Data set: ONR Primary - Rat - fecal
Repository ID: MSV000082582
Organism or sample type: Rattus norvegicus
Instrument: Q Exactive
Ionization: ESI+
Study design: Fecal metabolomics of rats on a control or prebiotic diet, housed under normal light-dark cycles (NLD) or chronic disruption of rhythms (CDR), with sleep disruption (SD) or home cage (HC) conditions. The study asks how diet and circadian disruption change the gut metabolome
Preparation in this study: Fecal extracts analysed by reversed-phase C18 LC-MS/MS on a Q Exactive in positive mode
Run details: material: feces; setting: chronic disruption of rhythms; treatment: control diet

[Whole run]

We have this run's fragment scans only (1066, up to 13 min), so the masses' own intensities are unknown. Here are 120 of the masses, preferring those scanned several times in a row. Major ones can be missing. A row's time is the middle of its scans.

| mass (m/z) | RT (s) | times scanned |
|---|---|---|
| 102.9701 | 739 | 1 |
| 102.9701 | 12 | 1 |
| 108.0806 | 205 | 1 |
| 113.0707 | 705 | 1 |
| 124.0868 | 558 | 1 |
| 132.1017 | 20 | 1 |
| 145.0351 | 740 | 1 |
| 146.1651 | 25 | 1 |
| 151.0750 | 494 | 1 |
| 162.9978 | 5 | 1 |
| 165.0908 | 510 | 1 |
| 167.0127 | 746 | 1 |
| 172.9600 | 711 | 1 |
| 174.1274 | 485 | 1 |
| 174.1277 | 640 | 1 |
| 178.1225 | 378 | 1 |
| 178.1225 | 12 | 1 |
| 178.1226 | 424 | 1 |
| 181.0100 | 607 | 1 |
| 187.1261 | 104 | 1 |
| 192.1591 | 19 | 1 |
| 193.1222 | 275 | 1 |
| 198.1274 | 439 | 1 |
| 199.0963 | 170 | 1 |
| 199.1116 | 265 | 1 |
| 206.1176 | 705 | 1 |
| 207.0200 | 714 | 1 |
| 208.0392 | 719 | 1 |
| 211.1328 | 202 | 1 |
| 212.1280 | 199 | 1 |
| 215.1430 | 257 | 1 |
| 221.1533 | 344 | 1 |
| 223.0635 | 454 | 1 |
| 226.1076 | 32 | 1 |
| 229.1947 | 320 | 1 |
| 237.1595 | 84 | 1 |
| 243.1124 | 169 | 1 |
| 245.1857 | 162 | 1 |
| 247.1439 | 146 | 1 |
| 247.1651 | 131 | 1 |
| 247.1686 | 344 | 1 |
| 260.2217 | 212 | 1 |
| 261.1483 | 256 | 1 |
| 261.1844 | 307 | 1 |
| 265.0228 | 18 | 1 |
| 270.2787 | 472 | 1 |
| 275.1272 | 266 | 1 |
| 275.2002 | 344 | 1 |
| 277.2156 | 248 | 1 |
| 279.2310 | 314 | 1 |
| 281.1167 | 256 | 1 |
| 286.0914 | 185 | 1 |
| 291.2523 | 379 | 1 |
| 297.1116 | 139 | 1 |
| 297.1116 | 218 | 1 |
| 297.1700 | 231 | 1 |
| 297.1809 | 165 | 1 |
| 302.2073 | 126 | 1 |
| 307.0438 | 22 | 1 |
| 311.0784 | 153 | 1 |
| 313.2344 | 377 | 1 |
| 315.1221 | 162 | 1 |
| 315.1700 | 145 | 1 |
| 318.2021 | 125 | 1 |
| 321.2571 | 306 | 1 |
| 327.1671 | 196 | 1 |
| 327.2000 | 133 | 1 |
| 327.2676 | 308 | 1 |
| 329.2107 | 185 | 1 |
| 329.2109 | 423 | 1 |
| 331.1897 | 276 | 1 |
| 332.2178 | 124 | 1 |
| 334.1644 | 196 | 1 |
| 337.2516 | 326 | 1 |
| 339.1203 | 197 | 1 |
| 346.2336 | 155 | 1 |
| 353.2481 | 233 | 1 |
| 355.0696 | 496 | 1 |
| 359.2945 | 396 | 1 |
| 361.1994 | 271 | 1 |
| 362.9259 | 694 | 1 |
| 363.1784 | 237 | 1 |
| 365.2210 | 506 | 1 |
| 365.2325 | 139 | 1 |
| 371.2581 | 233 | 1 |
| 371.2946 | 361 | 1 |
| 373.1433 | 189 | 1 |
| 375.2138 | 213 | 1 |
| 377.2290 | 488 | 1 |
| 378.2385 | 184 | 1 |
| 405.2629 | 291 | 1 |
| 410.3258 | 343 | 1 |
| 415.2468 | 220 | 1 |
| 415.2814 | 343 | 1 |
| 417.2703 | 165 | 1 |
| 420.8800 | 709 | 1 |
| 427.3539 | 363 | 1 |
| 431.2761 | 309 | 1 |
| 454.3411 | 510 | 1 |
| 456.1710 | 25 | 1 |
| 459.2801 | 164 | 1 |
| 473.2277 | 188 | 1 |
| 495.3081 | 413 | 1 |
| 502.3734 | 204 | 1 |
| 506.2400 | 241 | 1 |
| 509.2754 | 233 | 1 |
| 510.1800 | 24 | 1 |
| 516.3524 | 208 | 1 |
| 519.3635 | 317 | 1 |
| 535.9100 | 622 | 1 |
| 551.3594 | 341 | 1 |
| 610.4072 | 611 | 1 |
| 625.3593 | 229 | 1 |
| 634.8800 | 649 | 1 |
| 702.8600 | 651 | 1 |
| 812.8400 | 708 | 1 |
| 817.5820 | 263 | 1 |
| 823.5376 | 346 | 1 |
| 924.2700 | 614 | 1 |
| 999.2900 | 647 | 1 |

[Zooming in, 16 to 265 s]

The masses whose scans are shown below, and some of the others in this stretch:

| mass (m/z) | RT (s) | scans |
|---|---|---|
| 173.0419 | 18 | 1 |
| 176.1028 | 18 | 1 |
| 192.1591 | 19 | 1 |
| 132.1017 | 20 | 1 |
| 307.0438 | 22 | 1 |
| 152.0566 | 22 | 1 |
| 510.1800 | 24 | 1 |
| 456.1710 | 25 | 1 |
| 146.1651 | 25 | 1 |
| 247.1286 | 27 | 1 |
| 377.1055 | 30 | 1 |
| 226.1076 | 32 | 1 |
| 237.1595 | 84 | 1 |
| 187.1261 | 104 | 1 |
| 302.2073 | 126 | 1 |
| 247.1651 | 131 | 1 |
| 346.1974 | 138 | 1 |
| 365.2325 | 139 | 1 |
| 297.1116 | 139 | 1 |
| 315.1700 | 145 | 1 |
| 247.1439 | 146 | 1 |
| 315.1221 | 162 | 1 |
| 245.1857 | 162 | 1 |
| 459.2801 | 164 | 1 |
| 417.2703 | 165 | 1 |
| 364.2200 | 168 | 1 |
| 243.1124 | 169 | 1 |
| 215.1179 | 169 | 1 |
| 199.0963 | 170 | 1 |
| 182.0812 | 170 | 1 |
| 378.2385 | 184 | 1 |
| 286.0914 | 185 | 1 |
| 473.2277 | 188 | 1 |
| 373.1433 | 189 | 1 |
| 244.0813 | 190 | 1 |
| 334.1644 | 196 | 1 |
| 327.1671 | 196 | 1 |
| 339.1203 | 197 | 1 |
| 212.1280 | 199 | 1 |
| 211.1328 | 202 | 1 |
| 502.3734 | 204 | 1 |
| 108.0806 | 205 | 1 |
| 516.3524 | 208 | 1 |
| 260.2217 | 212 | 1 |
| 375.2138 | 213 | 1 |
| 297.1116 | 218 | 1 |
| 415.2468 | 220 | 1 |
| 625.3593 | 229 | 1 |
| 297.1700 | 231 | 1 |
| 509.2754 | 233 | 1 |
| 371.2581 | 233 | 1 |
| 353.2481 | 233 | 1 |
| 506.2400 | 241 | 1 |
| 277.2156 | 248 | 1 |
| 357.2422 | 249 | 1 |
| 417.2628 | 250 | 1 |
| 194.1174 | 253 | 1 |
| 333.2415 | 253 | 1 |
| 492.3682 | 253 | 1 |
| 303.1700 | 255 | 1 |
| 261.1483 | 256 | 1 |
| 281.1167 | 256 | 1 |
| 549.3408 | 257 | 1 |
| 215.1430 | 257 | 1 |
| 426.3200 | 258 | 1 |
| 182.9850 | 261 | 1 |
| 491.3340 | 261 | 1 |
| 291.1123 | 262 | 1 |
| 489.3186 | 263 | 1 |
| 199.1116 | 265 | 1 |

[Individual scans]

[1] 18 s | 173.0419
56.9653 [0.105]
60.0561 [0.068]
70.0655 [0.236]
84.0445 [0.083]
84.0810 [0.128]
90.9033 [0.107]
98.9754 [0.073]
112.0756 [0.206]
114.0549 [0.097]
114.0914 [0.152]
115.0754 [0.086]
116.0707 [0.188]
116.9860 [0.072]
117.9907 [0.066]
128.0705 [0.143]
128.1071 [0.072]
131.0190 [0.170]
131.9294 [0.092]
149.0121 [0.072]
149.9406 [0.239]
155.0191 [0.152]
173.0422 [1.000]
No annotation.

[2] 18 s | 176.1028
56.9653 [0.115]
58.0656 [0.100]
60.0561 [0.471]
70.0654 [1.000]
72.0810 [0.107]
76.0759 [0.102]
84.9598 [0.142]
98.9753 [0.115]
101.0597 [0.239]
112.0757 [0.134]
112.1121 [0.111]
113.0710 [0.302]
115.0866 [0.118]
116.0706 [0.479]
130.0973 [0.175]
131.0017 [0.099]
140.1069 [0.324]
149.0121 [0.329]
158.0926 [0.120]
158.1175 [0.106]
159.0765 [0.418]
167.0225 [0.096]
C6H14N3O3+; most likely C6H13N3O3 as [M+H]+. No structure assigned.
Peak assignments:
- 58.0656 C3H8N+
- 70.0654 C4H8N+
- 72.0810 C4H10N+
- 76.0759 C3H10NO+
- 101.0597 C5H9O2+
- 113.0710 C5H9N2O+
- 115.0866 C5H11N2O+
- 116.0706 C5H10NO2+
- 130.0973 C5H12N3O+
- 158.0926 C6H12N3O2+
- 159.0765 C6H11N2O3+
Possible structures for C6H13N3O3 [M+H]+ (probability):
- Citrulline, NC(=O)NCCCC(N)C(=O)O: 30%
- 5-Guanidino-2-hydroxypentanoic acid, N=C(N)NCCCC(O)C(=O)O: 11%
- not listed: 59%

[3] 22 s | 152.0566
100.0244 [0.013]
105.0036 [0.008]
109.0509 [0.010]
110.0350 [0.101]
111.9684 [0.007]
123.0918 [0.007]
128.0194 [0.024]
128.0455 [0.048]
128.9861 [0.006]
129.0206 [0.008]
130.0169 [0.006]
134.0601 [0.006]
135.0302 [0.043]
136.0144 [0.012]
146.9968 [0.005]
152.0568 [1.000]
The ion is C5H6N5O+. Likely class: Imidazopyrimidines.
Peak assignments:
- 109.0509 C4H5N4+
- 110.0350 C4H4N3O+
- 135.0302 C5H3N4O+
- 152.0568 precursor

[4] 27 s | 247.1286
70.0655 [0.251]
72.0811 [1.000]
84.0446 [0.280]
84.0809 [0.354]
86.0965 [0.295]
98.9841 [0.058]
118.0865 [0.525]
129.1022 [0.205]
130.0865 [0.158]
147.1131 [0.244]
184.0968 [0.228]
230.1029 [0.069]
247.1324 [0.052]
C10H19N2O5+; most likely C10H18N2O5 as [M+H]+. No structure assigned. Likely class: Carboxylic acids and derivatives.
Peak assignments:
- 70.0655 C4H8N+
- 72.0811 C4H10N+
- 84.0446 C4H6NO+
- 84.0809 C5H10N+
- 86.0965 C5H12N+
- 118.0865 C5H12NO2+
- 129.1022 C6H13N2O+
- 130.0865 C6H12NO2+
- 147.1131 C6H15N2O2+
- 184.0968 C9H14NO3+
- 230.1029 C10H16NO5+
Possible structures for C10H18N2O5 [M+H]+ (probability):
- gamma-glutamylvaline, CC(C)C(NC(=O)CCC(N)C(=O)O)C(=O)O: 49%
- 2-amino-5-[[(1S)-1-carboxybutyl]amino]-5-oxopentanoic acid, CCCC(NC(=O)CCC(N)C(=O)O)C(=O)O: 9%
- H-glu-val-oh, CC(C)C(NC(=O)C(N)CCC(=O)O)C(=O)O: 5%
- not listed: 37%

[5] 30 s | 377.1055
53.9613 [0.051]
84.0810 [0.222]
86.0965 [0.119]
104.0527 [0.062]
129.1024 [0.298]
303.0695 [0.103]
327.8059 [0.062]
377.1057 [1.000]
Small ions: 129.1024 C6H13N2O+, 86.0965 C5H12N+, 84.0810 C5H10N+.

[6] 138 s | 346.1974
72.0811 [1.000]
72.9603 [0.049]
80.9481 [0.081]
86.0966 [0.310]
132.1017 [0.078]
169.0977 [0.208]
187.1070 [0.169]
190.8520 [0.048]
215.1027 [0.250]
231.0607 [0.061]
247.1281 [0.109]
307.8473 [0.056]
[M+H]+ of C15H27N3O6; a weak lead is Val-Asp-Ile, CCC(C)C(NC(=O)C(CC(=O)O)NC(=O)C(N)C(C)C)C(=O)O or something close to it. Likely class: Polypeptides.
Peak assignments:
- 72.0811 C4H10N+
- 86.0966 C5H12N+
- 132.1017 C6H14NO2+
- 169.0977 C8H13N2O2+
- 187.1070 C8H15N2O3+
- 215.1027 C9H15N2O4+
- 231.0607 C8H11N2O6+
- 247.1281 C10H19N2O5+
Possible structures for C15H27N3O6 [M+H]+ (probability):
- Val-Asp-Ile, CCC(C)C(NC(=O)C(CC(=O)O)NC(=O)C(N)C(C)C)C(=O)O: 15%
- Val-Asp-Leu, CC(C)CC(NC(=O)C(CC(=O)O)NC(=O)C(N)C(C)C)C(=O)O: 6%
- not listed: 79%

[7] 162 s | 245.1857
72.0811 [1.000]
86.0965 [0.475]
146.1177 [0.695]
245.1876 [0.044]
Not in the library, but it fragments like Valylproline (CC(C)C(N)C(=O)N1CCCC1C(=O)O) offset by +30.0470 = +C2H6. (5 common, 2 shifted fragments) So [M+H]+ of C12H24N2O3. The scaffold is a hypothesis.
Peak assignments:
- 72.0811 C4H10N+
- 86.0965 C5H12N+
- 146.1177 C7H16NO2+
- 245.1876 precursor

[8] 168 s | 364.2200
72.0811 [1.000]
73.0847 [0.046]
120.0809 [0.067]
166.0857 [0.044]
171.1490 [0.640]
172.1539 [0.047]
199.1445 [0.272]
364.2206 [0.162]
diprotin A, CCC(C)C(N)C(=O)N1CCCC1C(=O)NC(C(=O)O)C(C)CC or a close isomer (C17H31N3O4, [M+Na]+). Likely class: Carboxylic acids and derivatives. Another ion of the same compound would help confirm this.
Peak assignments:
- 72.0811 C4H10N+
- 120.0809 C8H10N+
- 166.0857 C9H12NO2+
- 171.1490 C9H19N2O+
- 199.1445 C10H19N2O2+
- 364.2206 precursor

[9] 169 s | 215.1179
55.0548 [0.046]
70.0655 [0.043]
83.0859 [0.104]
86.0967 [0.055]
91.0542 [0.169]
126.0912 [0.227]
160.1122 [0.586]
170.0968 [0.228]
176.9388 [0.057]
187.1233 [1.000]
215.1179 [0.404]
The ion is C13H15N2O+.
Peak assignments:
- 55.0548 C4H7+
- 70.0655 C4H8N+
- 83.0859 C6H11+
- 91.0542 C7H7+
- 126.0912 C7H12NO+
- 160.1122 C11H14N+
- 170.0968 C12H12N+
- 187.1233 C12H15N2+
- 215.1179 precursor

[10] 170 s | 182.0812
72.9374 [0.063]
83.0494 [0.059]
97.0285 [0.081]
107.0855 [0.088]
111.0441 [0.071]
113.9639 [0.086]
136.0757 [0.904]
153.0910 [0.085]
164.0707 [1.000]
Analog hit: 3,4-dihydroxyphenylglycol | OCC(O)c1ccc(O)c(O)c1 | [M+H-H2O]+ | delta +29.0265 | +CH3N. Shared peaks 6, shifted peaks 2. That gives C9H12NO3+. The formula is firmer than the structure.
Peak assignments:
- 83.0494 C5H7O+
- 107.0855 C8H11+
- 111.0441 C6H7O2+
- 136.0757 C8H10NO+
- 164.0707 C9H10NO2+

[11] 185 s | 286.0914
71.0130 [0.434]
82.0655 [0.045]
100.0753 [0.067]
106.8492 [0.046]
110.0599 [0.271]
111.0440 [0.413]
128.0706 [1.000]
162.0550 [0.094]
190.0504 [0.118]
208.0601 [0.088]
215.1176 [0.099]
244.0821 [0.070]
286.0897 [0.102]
The ion is C12H16NO7+.
Peak assignments:
- 71.0130 C3H3O2+
- 82.0655 C5H8N+
- 100.0753 C5H10NO+
- 110.0599 C6H8NO+
- 111.0440 C6H7O2+
- 128.0706 C6H10NO2+
- 162.0550 C9H8NO2+
- 190.0504 C10H8NO3+
- 208.0601 C10H10NO4+
- 244.0821 C10H14NO6+
- 286.0897 precursor

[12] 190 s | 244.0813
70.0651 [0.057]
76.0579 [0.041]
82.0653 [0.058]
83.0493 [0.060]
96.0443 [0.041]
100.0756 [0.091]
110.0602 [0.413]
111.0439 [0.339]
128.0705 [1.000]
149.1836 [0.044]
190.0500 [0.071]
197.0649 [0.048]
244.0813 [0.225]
The ion is C10H14NO6+.
Peak assignments:
- 70.0651 C4H8N+
- 82.0653 C5H8N+
- 83.0493 C5H7O+
- 96.0443 C5H6NO+
- 100.0756 C5H10NO+
- 110.0602 C6H8NO+
- 111.0439 C6H7O2+
- 128.0705 C6H10NO2+
- 190.0500 C10H8NO3+
- 244.0813 precursor

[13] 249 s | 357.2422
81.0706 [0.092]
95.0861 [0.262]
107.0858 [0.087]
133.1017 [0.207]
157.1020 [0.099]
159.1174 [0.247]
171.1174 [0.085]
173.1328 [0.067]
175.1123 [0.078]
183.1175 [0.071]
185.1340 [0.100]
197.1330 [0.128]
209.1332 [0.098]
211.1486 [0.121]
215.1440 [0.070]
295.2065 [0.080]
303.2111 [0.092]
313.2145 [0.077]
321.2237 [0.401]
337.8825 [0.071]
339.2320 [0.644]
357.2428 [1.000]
The ion is C23H33O3+.
Peak assignments:
- 81.0706 C6H9+
- 95.0861 C7H11+
- 107.0858 C8H11+
- 133.1017 C10H13+
- 157.1020 C12H13+
- 159.1174 C12H15+
- 171.1174 C13H15+
- 173.1328 C13H17+
- 175.1123 C12H15O+
- 183.1175 C14H15+
- 197.1330 C15H17+
- 209.1332 C16H17+
- 211.1486 C16H19+
- 215.1440 C15H19O+
- 295.2065 C21H27O+
- 303.2111 C23H27+
- 339.2320 C23H31O2+
- 357.2428 precursor
Possible structures (probability):
- CC(CC(=O)O)C1CCC2C3C(O)CC4CC(=O)CCC4(C)C3CC(O)C12C as [M+H-2H2O]+: 19%
- CC(CCC(=O)O)C1CCC2C3C(O)CC4CC(O)CCC4(C)C3CC3OC312 as [M+H-2H2O]+: 8%
- CC12CCC(=O)CC1CC(O)C1C2CC(O)C2(C)C(CCCC(=O)O)CCC12 as [M+H-2H2O]+: 6%
- Calcitroate, C=C1C(=CC=C2CCCC3(C)C2CCC3C(C)CC(=O)O)CC(O)CC1O as [M+H-H2O]+: 5%
- not listed: 62%

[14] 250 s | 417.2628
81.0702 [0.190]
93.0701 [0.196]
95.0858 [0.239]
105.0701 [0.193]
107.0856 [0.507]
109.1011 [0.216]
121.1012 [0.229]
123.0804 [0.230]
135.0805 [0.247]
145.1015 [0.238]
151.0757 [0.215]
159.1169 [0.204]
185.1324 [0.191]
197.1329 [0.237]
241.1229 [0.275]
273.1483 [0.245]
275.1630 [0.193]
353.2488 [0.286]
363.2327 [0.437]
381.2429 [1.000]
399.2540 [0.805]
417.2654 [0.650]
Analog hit: Gitoxigenin | CC12CCC(O)CC1CCC1C2CCC2(C)C(C3=CC(=O)OC3)C(O)CC12O | [M+H-H2O]+ | delta +44.0262 | +C2H4O. 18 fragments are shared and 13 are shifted. That gives C25H37O5+. The link is tentative.
Peak assignments:
- 81.0702 C6H9+
- 93.0701 C7H9+
- 95.0858 C7H11+
- 105.0701 C8H9+
- 107.0856 C8H11+
- 109.1011 C8H13+
- 121.1012 C9H13+
- 123.0804 C8H11O+
- 135.0805 C9H11O+
- 145.1015 C11H13+
- 159.1169 C12H15+
- 185.1324 C14H17+
- 197.1329 C15H17+
- 353.2488 C24H33O2+
- 363.2327 C25H31O2+
- 381.2429 C25H33O3+
- 399.2540 C25H35O4+
- 417.2654 precursor

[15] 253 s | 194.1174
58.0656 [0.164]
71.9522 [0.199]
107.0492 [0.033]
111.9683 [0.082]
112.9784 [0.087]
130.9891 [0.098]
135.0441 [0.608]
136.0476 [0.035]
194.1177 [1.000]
C11H16NO2+; most likely C11H16NO2 as [M]+. No structure assigned.
Peak assignments:
- 58.0656 C3H8N+
- 107.0492 C7H7O+
- 135.0441 C8H7O2+
- 194.1177 precursor
Possible structures for C11H16NO2 [M]+ (probability):
- (4-carboxyphenyl)methyl-trimethylazanium, C[N+](C)(C)Cc1ccc(C(=O)O)cc1: 48%
- (3-carboxyphenyl)methyl-trimethylazanium, C[N+](C)(C)Cc1cccc(C(=O)O)c1: 3%
- not listed: 49%

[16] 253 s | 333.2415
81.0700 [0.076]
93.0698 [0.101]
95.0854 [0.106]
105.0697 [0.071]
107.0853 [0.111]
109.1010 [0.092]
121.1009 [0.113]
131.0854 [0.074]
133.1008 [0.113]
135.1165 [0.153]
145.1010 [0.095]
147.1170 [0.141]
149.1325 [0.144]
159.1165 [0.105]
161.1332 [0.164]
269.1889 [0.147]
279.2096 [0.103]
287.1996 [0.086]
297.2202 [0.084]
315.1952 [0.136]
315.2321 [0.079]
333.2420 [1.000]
C21H33O3+; most likely C21H32O3 as [M+H]+. No structure assigned. Likely class: Steroids and steroid derivatives.
Peak assignments:
- 81.0700 C6H9+
- 93.0698 C7H9+
- 95.0854 C7H11+
- 105.0697 C8H9+
- 107.0853 C8H11+
- 109.1010 C8H13+
- 121.1009 C9H13+
- 131.0854 C10H11+
- 133.1008 C10H13+
- 135.1165 C10H15+
- 145.1010 C11H13+
- 147.1170 C11H15+
- 149.1325 C11H17+
- 159.1165 C12H15+
- 161.1332 C12H17+
- 287.1996 C19H27O2+
- 315.2321 C21H31O2+
- 333.2420 precursor
Possible structures for C21H32O3 [M+H]+ (probability):
- CC12CCC3C(CCC4CC(O)CCC43C)C1CC=C2C(=O)CO (in silico): 10%
- Alfaxalone, CC(=O)C1CCC2C3CCC4CC(O)CCC4(C)C3C(=O)CC12C: 7%
- CC(=O)C1=CC(O)C2C3CCC4CC(O)CCC4(C)C3CCC12C: 6%
- CC(=O)C1CC2C3CCC4CC(O)CCC4(C)C3CCC2(C)C1=O: 4%
- CC(=O)C12OC1CC1C3CCC4CC(O)CCC4(C)C3CCC12C: 3%
- not listed: 70%

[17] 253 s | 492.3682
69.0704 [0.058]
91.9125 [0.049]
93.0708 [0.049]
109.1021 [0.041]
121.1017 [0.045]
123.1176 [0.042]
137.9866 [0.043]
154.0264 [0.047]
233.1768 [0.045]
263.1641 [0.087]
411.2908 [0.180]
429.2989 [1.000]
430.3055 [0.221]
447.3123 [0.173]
Tentative composition C29H50NO5+. This scan alone may not settle the call.
Peak assignments:
- 69.0704 C5H9+
- 93.0708 C7H9+
- 109.1021 C8H13+
- 121.1017 C9H13+
- 123.1176 C9H15+
- 263.1641 C16H23O3+
- 411.2908 C27H39O3+
- 429.2989 C27H41O4+
- 447.3123 C27H43O5+

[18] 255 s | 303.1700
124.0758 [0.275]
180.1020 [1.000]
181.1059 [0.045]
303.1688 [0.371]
Tentative composition C17H23N2O3+.
Peak assignments:
- 124.0758 C7H10NO+
- 180.1020 C10H14NO2+
- 303.1688 precursor

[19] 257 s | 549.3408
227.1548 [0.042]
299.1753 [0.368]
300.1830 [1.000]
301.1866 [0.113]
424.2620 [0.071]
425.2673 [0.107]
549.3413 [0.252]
Tentative composition C32H45N4O4+. This scan alone may not settle the call.
Peak assignments:
- 227.1548 C15H19N2+
- 299.1753 C18H23N2O2+
- 300.1830 C18H24N2O2+•
- 549.3413 precursor

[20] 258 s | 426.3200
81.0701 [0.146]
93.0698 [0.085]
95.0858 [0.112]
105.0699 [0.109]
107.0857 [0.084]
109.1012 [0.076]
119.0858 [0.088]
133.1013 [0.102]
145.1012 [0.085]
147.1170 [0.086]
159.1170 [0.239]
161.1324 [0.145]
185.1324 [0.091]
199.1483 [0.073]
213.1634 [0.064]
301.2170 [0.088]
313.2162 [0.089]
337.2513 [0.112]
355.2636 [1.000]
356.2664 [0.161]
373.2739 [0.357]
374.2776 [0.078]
Likely Muricholic acid, CC(CCC(=O)O)C1CCC2C3C(O)C(O)C4CC(O)CCC4(C)C3CCC12C (C24H40O5, [M+NH4]+). Likely class: Steroids and steroid derivatives.
Peak assignments:
- 81.0701 C6H9+
- 93.0698 C7H9+
- 95.0858 C7H11+
- 105.0699 C8H9+
- 107.0857 C8H11+
- 109.1012 C8H13+
- 119.0858 C9H11+
- 133.1013 C10H13+
- 145.1012 C11H13+
- 147.1170 C11H15+
- 159.1170 C12H15+
- 161.1324 C12H17+
- 185.1324 C14H17+
- 199.1483 C15H19+
- 213.1634 C16H21+
- 313.2162 C21H29O2+
- 355.2636 C24H35O2+
- 373.2739 C24H37O3+
Possible structures for C24H40O5 [M+NH4]+ (probability):
- Muricholic acid, CC(CCC(=O)O)C1CCC2C3C(O)C(O)C4CC(O)CCC4(C)C3CCC12C: 72%
- CC(CCC(=O)O)C1CCC2C3C(O)CC4CC(O)CCC4(C)C3C(O)CC12C: 5%
- not listed: 23%

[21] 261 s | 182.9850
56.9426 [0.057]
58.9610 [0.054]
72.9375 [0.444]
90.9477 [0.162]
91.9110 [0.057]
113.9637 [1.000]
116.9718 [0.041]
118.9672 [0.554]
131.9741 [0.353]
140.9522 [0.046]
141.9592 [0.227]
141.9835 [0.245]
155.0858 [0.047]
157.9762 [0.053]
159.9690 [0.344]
Reads as inorganic or metal-containing ion.

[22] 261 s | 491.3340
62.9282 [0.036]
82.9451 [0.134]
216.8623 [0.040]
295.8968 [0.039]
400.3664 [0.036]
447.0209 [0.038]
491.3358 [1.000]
Tentative composition C27H48NaO6+. Another ion of the same compound would help confirm this.

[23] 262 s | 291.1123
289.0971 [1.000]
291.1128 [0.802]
Tentative composition C18H15N2O2+. This scan alone may not settle the call.

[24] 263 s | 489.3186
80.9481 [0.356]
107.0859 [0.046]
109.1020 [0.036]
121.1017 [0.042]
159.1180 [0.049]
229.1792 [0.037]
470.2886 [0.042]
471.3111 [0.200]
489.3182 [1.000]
Tentative composition C27H46NaO6+. This scan alone may not settle the call.

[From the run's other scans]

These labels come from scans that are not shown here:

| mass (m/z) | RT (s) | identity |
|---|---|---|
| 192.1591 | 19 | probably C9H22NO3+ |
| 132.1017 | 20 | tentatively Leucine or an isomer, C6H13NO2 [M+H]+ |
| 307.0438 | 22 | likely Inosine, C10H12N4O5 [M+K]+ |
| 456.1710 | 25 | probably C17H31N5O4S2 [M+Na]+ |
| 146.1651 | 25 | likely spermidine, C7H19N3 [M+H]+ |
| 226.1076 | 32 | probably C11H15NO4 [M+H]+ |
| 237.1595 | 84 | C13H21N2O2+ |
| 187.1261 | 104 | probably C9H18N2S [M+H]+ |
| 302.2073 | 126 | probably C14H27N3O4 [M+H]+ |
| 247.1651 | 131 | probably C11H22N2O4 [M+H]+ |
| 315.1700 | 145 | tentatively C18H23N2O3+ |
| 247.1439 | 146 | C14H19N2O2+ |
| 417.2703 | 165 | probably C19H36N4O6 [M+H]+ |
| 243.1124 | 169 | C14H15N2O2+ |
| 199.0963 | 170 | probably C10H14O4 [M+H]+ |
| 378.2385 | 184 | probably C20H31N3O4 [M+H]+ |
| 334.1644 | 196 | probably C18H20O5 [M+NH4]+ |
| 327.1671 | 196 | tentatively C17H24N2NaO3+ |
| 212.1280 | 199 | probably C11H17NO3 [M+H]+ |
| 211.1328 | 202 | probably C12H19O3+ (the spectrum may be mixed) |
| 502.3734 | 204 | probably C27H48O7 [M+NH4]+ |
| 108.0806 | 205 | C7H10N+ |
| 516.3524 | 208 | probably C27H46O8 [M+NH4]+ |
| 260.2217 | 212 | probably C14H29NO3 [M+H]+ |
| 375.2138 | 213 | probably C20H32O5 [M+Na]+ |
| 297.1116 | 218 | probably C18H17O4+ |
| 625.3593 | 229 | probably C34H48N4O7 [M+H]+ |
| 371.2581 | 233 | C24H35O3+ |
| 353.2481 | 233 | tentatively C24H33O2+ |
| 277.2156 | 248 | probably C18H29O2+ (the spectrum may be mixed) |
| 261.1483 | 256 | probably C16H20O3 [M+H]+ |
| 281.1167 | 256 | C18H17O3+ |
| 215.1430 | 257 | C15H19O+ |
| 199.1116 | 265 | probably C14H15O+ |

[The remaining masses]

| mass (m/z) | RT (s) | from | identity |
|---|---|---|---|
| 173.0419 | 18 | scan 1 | unlabelled |
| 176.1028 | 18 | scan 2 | probably C6H13N3O3 [M+H]+ |
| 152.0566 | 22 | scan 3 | C5H6N5O+ |
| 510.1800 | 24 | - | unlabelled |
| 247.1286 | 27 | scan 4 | probably C10H18N2O5 [M+H]+ |
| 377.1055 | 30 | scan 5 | unlabelled |
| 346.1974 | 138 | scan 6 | tentatively Val-Asp-Ile or an isomer, C15H27N3O6 [M+H]+ |
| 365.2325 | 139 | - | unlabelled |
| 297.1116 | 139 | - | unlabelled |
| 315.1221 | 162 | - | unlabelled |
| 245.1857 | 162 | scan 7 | probably C12H24N2O3 [M+H]+ |
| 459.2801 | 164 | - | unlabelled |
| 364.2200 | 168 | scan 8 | likely diprotin A or an isomer, C17H31N3O4 [M+Na]+ |
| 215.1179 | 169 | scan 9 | C13H15N2O+ |
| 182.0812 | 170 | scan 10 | C9H12NO3+ |
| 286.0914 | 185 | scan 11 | C12H16NO7+ |
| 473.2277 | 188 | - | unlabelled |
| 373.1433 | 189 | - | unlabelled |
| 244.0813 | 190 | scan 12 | C10H14NO6+ |
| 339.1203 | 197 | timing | probably [M+Na]+ of the molecule that gives 334.1644 (C18H20O5) |
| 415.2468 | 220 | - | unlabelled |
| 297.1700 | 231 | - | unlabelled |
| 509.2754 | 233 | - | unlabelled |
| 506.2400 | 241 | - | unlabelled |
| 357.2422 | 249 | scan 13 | C23H33O3+ |
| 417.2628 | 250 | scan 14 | C25H37O5+ |
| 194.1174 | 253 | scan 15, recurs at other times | probably C11H16NO2 [M]+ (perhaps background, or a peak's tail) |
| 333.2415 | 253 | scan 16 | probably C21H32O3 [M+H]+ |
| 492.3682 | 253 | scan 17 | tentatively C29H50NO5+ |
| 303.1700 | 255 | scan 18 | tentatively C17H23N2O3+ |
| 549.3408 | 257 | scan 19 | tentatively C32H45N4O4+ |
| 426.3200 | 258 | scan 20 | likely Muricholic acid, C24H40O5 [M+NH4]+ |
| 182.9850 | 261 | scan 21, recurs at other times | probably an inorganic or metal-containing ion (perhaps background, or a peak's tail) |
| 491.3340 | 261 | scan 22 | tentatively C27H48NaO6+ |
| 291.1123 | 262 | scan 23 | tentatively C18H15N2O2+ |
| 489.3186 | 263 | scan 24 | tentatively C27H46NaO6+ |

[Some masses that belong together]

- At 196 s, 2 masses probably come from one molecule, C18H20O5: 334.1644 [M+NH4]+ and 339.1203 [M+Na]+.